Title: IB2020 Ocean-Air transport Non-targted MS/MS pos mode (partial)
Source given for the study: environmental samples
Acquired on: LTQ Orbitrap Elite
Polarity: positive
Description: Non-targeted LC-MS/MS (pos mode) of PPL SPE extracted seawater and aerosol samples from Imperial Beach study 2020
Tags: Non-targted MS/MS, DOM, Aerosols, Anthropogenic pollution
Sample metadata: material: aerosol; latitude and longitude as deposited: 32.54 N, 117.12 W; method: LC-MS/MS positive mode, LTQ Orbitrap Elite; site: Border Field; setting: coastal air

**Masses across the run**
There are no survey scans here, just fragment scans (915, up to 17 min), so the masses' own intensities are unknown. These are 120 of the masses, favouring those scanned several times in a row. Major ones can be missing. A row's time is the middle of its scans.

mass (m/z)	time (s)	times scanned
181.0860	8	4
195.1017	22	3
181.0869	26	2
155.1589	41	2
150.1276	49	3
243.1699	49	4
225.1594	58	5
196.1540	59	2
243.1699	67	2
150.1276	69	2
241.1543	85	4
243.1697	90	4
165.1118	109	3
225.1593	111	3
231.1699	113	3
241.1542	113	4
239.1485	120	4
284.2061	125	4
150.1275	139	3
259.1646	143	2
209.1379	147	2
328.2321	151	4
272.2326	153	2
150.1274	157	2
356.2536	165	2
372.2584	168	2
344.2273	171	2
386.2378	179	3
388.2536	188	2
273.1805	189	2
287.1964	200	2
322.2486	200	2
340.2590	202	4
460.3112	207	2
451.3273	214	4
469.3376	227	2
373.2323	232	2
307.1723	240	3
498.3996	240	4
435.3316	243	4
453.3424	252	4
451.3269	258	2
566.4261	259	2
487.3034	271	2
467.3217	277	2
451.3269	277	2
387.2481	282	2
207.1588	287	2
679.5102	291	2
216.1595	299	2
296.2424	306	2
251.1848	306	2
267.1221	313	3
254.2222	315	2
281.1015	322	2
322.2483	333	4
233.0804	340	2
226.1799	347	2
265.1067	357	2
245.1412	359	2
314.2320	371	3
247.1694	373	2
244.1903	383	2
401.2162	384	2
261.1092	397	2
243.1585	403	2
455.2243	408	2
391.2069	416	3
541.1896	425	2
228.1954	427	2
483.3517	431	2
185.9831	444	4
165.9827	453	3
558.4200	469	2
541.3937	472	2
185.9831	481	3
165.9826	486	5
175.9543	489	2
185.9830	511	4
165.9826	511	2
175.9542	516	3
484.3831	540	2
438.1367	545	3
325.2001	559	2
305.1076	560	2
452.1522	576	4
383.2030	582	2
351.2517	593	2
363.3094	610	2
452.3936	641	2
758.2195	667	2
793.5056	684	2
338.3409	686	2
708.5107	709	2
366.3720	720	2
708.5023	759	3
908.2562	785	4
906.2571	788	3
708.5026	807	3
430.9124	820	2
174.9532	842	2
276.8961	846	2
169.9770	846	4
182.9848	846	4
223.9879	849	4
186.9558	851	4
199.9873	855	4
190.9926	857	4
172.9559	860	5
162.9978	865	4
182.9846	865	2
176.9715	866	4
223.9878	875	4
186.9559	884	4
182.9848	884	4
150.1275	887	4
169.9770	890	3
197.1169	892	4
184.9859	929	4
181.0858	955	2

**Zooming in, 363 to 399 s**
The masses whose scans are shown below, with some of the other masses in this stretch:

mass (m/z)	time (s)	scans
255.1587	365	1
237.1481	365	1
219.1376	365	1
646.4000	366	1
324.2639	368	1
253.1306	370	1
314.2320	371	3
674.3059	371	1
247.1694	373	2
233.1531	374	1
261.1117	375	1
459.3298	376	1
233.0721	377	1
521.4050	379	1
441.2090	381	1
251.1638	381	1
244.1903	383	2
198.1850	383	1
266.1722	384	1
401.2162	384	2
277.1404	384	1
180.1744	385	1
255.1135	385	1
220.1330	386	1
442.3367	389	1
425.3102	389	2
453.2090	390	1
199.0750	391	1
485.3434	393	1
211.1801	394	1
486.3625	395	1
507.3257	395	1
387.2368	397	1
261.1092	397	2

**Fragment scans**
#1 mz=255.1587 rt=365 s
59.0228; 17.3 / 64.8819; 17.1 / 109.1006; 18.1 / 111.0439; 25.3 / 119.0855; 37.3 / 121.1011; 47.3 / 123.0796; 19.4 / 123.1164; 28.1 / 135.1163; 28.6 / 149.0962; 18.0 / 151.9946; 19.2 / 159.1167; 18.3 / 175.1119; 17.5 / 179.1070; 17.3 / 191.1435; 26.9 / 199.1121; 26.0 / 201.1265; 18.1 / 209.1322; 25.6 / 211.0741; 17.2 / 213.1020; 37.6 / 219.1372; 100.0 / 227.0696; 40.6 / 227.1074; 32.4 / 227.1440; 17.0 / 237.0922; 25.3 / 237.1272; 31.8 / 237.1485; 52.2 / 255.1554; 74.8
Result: Composition C14H23O4+; not identified further.
Assigned peaks: 255.1554 C14H23O4+ (precursor); 237.1485 C14H21O3+; 219.1372 C14H19O2+; 201.1265 C14H17O+; 179.1070 C11H15O2+; 175.1119 C12H15O+; 159.1167 C12H15+; 149.0962 C10H13O+; 135.1163 C10H15+; 123.1164 C9H15+; 123.0796 C8H11O+; 121.1011 C9H13+; 119.0855 C9H11+; 111.0439 C6H7O2+; 109.1006 C8H13+

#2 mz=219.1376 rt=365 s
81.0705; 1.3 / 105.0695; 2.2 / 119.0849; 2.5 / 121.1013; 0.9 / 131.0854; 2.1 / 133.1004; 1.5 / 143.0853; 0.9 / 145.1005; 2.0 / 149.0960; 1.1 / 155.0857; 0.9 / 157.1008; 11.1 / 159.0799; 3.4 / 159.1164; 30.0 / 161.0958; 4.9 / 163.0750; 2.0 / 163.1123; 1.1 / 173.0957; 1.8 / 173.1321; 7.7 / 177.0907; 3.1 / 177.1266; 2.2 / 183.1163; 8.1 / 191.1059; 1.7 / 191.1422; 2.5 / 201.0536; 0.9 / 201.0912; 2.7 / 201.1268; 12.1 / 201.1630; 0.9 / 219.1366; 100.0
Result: Composition C14H19O2+; not identified further.
Assigned peaks: 219.1366 C14H19O2+ (precursor); 201.1268 C14H17O+; 191.1422 C13H19O+; 191.1059 C12H15O2+; 183.1163 C14H15+; 177.1266 C12H17O+; 177.0907 C11H13O2+; 173.1321 C13H17+; 173.0957 C12H13O+; 163.0750 C10H11O2+; 161.0958 C11H13O+; 159.1164 C12H15+; 159.0799 C11H11O+; 157.1008 C12H13+; 145.1005 C11H13+; 133.1004 C10H13+; 131.0854 C10H11+; 119.0849 C9H11+; 105.0695 C8H9+; 81.0705 C6H9+

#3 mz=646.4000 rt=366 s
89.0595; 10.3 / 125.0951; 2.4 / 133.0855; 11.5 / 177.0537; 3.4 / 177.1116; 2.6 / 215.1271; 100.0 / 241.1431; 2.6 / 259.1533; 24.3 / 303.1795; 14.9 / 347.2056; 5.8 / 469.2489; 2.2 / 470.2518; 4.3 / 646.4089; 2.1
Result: Ion C29H60NO14+, likely [M+NH4]+ of C29H56O14; structure open.
Candidates for C29H56O14 [M+NH4]+, with the chance of each: O=C(O)CCCCCCCC(=O)OCCOCCOCCOCCOCCOCCOCCOCCOCCOCCO (in silico), p=0.16; other, p=0.84
Assigned peaks: 347.2056 C17H31O7+; 303.1795 C15H27O6+; 259.1533 C13H23O5+; 215.1271 C11H19O4+; 133.0855 C6H13O3+; 89.0595 C4H9O2+

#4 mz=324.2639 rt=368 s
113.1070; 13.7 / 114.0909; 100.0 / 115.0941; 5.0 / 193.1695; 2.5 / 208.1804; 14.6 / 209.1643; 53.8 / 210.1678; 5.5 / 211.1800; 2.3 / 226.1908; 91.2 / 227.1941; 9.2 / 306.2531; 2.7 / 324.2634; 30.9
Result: Ion C18H34N3O2+, likely [M+H]+ of C18H33N3O2; structure open.
Candidates for C18H33N3O2 [M+H]+, with the chance of each: CCCCCC(=O)NCCCCCC(=O)NCCCCCC#N (in silico), p=0.10; other, p=0.90
Assigned peaks: 324.2634 C18H34N3O2+ (precursor); 226.1908 C12H24N3O+; 209.1643 C12H21N2O+; 208.1804 C12H22N3+; 114.0909 C6H12NO+; 113.1070 C6H13N2+

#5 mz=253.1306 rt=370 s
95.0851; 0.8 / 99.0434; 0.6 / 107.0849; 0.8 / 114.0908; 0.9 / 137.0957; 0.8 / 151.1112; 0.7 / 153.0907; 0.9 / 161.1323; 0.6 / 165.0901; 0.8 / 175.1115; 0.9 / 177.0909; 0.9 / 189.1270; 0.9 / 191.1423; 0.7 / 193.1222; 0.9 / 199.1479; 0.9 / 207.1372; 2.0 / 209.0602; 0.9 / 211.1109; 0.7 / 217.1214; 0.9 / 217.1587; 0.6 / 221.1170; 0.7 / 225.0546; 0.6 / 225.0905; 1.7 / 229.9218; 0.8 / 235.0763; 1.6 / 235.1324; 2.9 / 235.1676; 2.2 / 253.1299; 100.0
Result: Tentative composition C14H18N2NaO+. Another ion of the same compound would help confirm this.

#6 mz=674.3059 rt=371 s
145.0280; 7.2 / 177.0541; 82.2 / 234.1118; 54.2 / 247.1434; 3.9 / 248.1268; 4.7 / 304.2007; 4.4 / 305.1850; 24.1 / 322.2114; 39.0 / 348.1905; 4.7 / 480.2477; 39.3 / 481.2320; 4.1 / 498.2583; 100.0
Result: Tentatively N(1),N(5),N(10)-triferuloyl spermidine, COc1cc(C=CC(=O)NCCCCN(CCCNC(=O)C=Cc2ccc(O)c(OC)c2)C(=O)C=Cc2ccc(O)c(OC)c2)ccc1O (C37H43N3O9, [M+H]+). Likely class: Cinnamic acids and derivatives.
Candidates for C37H43N3O9 [M+H]+, with the chance of each: N(1),N(5),N(10)-triferuloyl spermidine, COc1cc(C=CC(=O)NCCCCN(CCCNC(=O)C=Cc2ccc(O)c(OC)c2)C(=O)C=Cc2ccc(O)c(OC)c2)ccc1O, p=0.54; COc1cc(C=CC(=O)C(CCCNCCCN)N(C(=O)C=Cc2ccc(O)c(OC)c2)C(=O)C=Cc2ccc(O)c(OC)c2)ccc1O, p=0.04; other, p=0.42
Assigned peaks: 498.2583 C27H36N3O6+; 481.2320 C27H33N2O6+; 480.2477 C27H34N3O5+; 348.1905 C18H26N3O4+; 322.2114 C17H28N3O3+; 305.1850 C17H25N2O3+; 304.2007 C17H26N3O2+; 248.1268 C14H18NO3+; 234.1118 C13H16NO3+; 177.0541 C10H9O3+; 145.0280 C9H5O2+

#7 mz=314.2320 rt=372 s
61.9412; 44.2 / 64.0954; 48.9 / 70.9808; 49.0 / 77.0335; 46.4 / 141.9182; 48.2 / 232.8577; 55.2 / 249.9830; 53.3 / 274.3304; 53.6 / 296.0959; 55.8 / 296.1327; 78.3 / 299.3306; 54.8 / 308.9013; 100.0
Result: Composition C17H32NO4+; not identified further. A better scan would help confirm this.

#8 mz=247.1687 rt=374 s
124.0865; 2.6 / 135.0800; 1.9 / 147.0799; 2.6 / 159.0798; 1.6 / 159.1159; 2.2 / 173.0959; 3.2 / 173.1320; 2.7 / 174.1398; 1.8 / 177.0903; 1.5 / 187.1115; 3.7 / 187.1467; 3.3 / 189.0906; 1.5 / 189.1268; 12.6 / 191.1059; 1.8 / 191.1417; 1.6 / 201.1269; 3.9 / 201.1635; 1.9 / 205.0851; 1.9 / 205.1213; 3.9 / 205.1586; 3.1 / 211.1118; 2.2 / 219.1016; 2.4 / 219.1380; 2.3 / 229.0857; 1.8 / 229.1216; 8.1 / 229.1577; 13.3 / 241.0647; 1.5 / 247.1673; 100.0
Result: Composition C16H23O2+; not identified further.
Candidates for C16H22O2 [M+H]+, with the chance of each: CC(=O)C=C(C)C=CC1C(C)=CC(=O)CC1(C)C, p=0.06; 10-butyl-2-methyltricyclo[6.3.0.01,5]undec-10-ene-3,7-dione, CCCCC1=CC23C(CC(=O)C2C)CC(=O)C3C1, p=0.05; other, p=0.89
Assigned peaks: 247.1673 C16H23O2+ (precursor); 229.1577 C16H21O+; 219.1380 C14H19O2+; 205.1586 C14H21O+; 205.1213 C13H17O2+; 201.1635 C15H21+; 201.1269 C14H17O+; 191.1417 C13H19O+; 191.1059 C12H15O2+; 189.1268 C13H17O+; 189.0906 C12H13O2+; 187.1467 C14H19+; 187.1115 C13H15O+; 177.0903 C11H13O2+; 174.1398 C13H18+•; 173.1320 C13H17+; 173.0959 C12H13O+; 159.1159 C12H15+; 159.0798 C11H11O+; 147.0799 C10H11O+; 135.0800 C9H11O+

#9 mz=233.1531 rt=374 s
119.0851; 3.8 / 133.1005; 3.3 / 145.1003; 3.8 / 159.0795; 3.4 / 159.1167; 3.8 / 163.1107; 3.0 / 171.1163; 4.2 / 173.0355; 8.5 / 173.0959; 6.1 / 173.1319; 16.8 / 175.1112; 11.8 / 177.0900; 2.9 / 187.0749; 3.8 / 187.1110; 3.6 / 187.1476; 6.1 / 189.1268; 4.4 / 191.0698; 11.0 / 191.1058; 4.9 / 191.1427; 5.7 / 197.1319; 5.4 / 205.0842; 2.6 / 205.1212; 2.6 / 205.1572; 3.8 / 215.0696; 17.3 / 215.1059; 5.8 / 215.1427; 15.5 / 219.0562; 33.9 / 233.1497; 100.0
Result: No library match. No formula scored well. Mass differences fit H2O to 215.1427, C2H2O to 191.1427, CH2O2 to 187.1476, C2H4O2 to 173.1319. By mass alone: 173.1319 C13H17+, 171.1163 C13H15+, 159.1167 C12H15+, 145.1003 C11H13+, 133.1005 C10H13+, 119.0851 C9H11+.

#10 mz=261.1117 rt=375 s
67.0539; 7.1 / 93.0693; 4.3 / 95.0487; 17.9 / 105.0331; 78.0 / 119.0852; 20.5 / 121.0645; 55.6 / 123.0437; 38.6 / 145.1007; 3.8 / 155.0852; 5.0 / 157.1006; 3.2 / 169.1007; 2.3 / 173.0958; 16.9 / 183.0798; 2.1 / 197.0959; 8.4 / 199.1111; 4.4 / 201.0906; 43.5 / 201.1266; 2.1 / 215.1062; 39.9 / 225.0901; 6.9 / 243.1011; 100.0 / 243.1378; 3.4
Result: Tentative composition C15H17O4+.
Assigned peaks: 243.1011 C15H15O3+; 225.0901 C15H13O2+; 215.1062 C14H15O2+; 201.0906 C13H13O2+; 199.1111 C14H15O+; 197.0959 C14H13O+; 173.0958 C12H13O+; 155.0852 C12H11+; 123.0437 C7H7O2+; 121.0645 C8H9O+; 119.0852 C9H11+; 105.0331 C7H5O+; 95.0487 C6H7O+; 93.0693 C7H9+; 67.0539 C5H7+

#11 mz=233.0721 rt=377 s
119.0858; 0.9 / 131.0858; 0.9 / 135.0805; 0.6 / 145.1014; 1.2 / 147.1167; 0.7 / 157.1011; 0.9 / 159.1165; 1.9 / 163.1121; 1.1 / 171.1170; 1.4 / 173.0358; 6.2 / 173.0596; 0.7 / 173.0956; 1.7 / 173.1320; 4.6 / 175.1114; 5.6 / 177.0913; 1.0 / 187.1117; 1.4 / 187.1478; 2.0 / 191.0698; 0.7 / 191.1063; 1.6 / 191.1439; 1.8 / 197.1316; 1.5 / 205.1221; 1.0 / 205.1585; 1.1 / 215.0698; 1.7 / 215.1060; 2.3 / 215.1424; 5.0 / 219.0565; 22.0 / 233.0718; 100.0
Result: Tentative composition C13H14O2P+. A better scan would help confirm this.

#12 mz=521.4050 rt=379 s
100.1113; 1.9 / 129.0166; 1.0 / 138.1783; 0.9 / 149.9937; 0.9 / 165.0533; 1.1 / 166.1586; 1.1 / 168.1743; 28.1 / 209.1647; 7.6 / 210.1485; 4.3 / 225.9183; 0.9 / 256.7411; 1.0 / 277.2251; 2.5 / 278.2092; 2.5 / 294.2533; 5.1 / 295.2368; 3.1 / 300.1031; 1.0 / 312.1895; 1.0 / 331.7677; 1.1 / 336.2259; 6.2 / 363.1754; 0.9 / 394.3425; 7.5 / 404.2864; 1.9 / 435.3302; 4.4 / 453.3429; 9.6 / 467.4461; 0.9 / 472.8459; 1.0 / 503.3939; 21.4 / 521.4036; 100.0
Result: Ion C29H53N4O4+, likely [M+H]+ of C29H52N4O4; structure open.
Assigned peaks: 521.4036 C29H53N4O4+ (precursor); 503.3939 C29H51N4O3+; 453.3429 C24H45N4O4+; 435.3302 C24H43N4O3+; 394.3425 C23H44N3O2+; 336.2259 C18H30N3O3+; 295.2368 C17H31N2O2+; 294.2533 C17H32N3O+; 210.1485 C12H20NO2+; 209.1647 C12H21N2O+; 168.1743 C11H22N+; 100.1113 C6H14N+

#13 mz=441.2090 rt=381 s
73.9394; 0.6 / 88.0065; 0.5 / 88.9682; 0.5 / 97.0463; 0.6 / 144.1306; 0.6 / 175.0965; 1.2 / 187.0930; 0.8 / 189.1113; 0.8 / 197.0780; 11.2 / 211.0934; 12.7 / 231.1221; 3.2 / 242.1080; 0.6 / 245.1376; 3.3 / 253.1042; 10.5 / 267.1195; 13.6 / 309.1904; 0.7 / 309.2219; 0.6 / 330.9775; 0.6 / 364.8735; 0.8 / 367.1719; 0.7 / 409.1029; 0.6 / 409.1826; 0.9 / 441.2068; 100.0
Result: Tentative composition C20H34NaO9+.
Assigned peaks: 441.2068 C20H34NaO9+ (precursor); 409.1826 C19H30NaO8+; 367.1719 C17H28NaO7+; 309.1904 C14H29O7+; 267.1195 C12H20NaO5+; 253.1042 C11H18NaO5+; 245.1376 C12H21O5+; 231.1221 C11H19O5+; 211.0934 C9H16NaO4+; 197.0780 C8H14NaO4+; 189.1113 C9H17O4+; 187.0930 C7H16NaO4+; 175.0965 C8H15O4+

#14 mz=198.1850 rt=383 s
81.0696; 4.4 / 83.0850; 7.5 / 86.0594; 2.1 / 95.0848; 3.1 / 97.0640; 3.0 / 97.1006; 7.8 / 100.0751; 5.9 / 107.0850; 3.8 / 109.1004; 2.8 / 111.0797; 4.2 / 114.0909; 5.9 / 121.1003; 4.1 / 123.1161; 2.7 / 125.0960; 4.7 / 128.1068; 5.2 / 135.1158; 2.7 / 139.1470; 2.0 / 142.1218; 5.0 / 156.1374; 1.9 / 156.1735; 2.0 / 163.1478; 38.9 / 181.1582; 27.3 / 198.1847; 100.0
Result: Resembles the [M+H-H2O]+ spectrum of 3-hydroxylauric acid (CCCCCCCCCC(O)CC(=O)O, m/z 199.1693); the precursor differs by +HN -O. That gives C12H24NO+. Probably O replaced by NH (such as acid to amide); the site is not known. The link is tentative.
Assigned peaks: 198.1847 C12H24NO+ (precursor); 181.1582 C12H21O+; 163.1478 C12H19+; 156.1735 C10H22N+; 156.1374 C9H18NO+; 142.1218 C8H16NO+; 139.1470 C10H19+; 135.1158 C10H15+; 128.1068 C7H14NO+; 125.0960 C8H13O+; 123.1161 C9H15+; 121.1003 C9H13+; 114.0909 C6H12NO+; 111.0797 C7H11O+; 109.1004 C8H13+; 107.0850 C8H11+; 100.0751 C5H10NO+; 97.1006 C7H13+; 97.0640 C6H9O+; 95.0848 C7H11+; 83.0850 C6H11+; 81.0696 C6H9+

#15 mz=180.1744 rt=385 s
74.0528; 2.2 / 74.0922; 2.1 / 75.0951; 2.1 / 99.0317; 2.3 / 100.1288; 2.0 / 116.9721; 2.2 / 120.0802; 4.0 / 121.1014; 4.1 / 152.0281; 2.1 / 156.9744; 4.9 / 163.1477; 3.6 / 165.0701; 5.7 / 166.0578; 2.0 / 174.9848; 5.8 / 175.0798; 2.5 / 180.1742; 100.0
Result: Tentative composition C12H22N+.

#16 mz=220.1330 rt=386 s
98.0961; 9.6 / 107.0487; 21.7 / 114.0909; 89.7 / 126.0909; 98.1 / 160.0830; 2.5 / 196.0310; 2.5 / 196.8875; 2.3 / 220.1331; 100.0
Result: Ion C13H18NO2+, likely [M+H]+ of C13H17NO2; structure open.
Assigned peaks: 220.1331 C13H18NO2+ (precursor); 126.0909 C7H12NO+; 114.0909 C6H12NO+; 107.0487 C7H7O+; 98.0961 C6H12N+

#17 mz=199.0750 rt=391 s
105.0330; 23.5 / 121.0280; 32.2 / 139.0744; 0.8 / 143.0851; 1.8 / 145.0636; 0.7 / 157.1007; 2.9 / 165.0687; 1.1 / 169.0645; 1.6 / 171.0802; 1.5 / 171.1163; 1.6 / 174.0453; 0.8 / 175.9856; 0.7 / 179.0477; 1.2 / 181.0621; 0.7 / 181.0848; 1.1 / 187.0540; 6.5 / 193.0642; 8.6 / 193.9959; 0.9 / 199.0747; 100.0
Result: Ion C13H11O2+, likely [M+H]+ of C13H10O2; structure open.
Candidates for C13H10O2 [M+H]+, with the chance of each: 4-Hydroxybenzophenone, O=C(c1ccccc1)c1ccc(O)cc1, p=0.19; 2-Hydroxybenzophenone, O=C(c1ccccc1)c1ccccc1O, p=0.11; (3-hydroxyphenyl)-phenylmethanone, O=C(c1ccccc1)c1cccc(O)c1, p=0.04; other, p=0.66
Assigned peaks: 199.0747 C13H11O2+ (precursor); 171.0802 C12H11O+; 169.0645 C12H9O+; 143.0851 C11H11+; 121.0280 C7H5O2+; 105.0330 C7H5O+

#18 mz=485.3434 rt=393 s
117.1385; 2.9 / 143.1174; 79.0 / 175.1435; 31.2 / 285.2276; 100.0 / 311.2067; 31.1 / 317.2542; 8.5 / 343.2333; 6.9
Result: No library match. Ranked ion formulas (unconfirmed): C23H45N6O5+, score 0.13. By mass alone: 143.1174 C7H15N2O+.

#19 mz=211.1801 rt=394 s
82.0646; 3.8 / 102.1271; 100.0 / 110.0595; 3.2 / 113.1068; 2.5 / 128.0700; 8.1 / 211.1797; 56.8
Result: Ion C12H23N2O+, likely [M+H]+ of C12H22N2O; structure open.
Candidates for C12H22N2O [M+H]+, with the chance of each: CCCCCCNC(=O)CCCCC#N (in silico), p=0.20; other, p=0.80
Assigned peaks: 211.1797 C12H23N2O+ (precursor); 102.1271 C6H16N+

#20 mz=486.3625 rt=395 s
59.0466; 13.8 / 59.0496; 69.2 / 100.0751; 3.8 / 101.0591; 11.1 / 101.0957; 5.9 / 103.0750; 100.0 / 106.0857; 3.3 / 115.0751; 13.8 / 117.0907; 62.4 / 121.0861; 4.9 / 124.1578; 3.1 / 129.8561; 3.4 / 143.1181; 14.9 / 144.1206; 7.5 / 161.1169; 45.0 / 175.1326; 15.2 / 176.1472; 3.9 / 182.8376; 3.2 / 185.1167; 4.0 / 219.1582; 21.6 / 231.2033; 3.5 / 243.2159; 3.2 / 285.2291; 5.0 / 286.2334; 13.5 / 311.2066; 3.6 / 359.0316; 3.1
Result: Ion C23H52NO9+, likely [M+NH4]+ of C23H48O9; structure open. Likely class: Organooxygen compounds.
Assigned peaks: 219.1582 C11H23O4+; 175.1326 C9H19O3+; 161.1169 C8H17O3+; 121.0861 C5H13O3+; 117.0907 C6H13O2+; 115.0751 C6H11O2+; 103.0750 C5H11O2+; 101.0957 C6H13O+; 101.0591 C5H9O2+; 59.0496 C3H7O+

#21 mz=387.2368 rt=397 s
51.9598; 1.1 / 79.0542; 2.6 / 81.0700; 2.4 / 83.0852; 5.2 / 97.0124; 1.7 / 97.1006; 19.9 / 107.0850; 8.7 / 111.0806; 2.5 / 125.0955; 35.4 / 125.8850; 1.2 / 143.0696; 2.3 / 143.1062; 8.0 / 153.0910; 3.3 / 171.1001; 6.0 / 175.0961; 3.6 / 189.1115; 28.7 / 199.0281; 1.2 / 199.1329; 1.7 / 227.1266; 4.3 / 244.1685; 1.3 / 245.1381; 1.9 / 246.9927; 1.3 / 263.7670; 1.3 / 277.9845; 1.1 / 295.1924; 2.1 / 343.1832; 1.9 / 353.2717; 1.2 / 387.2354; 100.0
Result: Composition C20H35O7+; not identified further.
Assigned peaks: 387.2354 C20H35O7+ (precursor); 245.1381 C12H21O5+; 227.1266 C12H19O4+; 199.1329 C11H19O3+; 189.1115 C9H17O4+; 175.0961 C8H15O4+; 171.1001 C9H15O3+; 153.0910 C9H13O2+; 143.1062 C8H15O2+; 143.0696 C7H11O3+; 125.0955 C8H13O+; 111.0806 C7H11O+; 107.0850 C8H11+; 97.1006 C7H13+; 83.0852 C6H11+; 81.0700 C6H9+; 79.0542 C6H7+

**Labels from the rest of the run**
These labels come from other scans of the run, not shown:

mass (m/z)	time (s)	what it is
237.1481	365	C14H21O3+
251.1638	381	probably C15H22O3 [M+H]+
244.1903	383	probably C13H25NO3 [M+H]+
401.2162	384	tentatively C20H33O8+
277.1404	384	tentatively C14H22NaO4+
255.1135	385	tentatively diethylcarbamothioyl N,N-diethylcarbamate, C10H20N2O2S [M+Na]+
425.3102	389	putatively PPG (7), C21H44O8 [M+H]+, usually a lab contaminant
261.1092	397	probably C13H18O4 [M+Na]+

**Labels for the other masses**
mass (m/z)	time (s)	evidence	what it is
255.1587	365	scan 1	C14H23O4+
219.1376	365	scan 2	C14H19O2+
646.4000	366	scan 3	probably C29H56O14 [M+NH4]+
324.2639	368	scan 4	probably C18H33N3O2 [M+H]+
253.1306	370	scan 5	tentatively C14H18N2NaO+
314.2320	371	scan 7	probably C17H32NO4+
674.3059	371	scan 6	tentatively N(1),N(5),N(10)-triferuloyl spermidine, C37H43N3O9 [M+H]+
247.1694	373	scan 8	C16H23O2+
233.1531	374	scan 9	no label
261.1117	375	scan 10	tentatively C15H17O4+
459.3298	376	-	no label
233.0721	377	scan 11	tentatively C13H14O2P+
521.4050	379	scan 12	probably C29H52N4O4 [M+H]+
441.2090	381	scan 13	tentatively C20H34NaO9+
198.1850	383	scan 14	C12H24NO+
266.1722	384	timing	probably [M+Na]+ of the molecule that gives 244.1903 (C13H25NO3)
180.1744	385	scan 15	tentatively C12H22N+
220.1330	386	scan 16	probably C13H17NO2 [M+H]+
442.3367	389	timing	probably [M+NH4]+ of the molecule that gives 425.3102 (putatively PPG (7)), usually a lab contaminant
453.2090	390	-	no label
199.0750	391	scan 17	probably C13H10O2 [M+H]+
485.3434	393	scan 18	no label
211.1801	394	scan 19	probably C12H22N2O [M+H]+
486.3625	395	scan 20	probably C23H48O9 [M+NH4]+
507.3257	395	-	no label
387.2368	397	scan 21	C20H35O7+

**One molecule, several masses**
- At 383 s, 2 masses probably come from one molecule, C13H25NO3: 244.1903 [M+H]+ and 266.1722 [M+Na]+.
- At 389 s, 2 masses probably come from one molecule, putatively PPG (7) (C21H44O8), usually a lab contaminant: 425.3102 [M+H]+ and 442.3367 [M+NH4]+.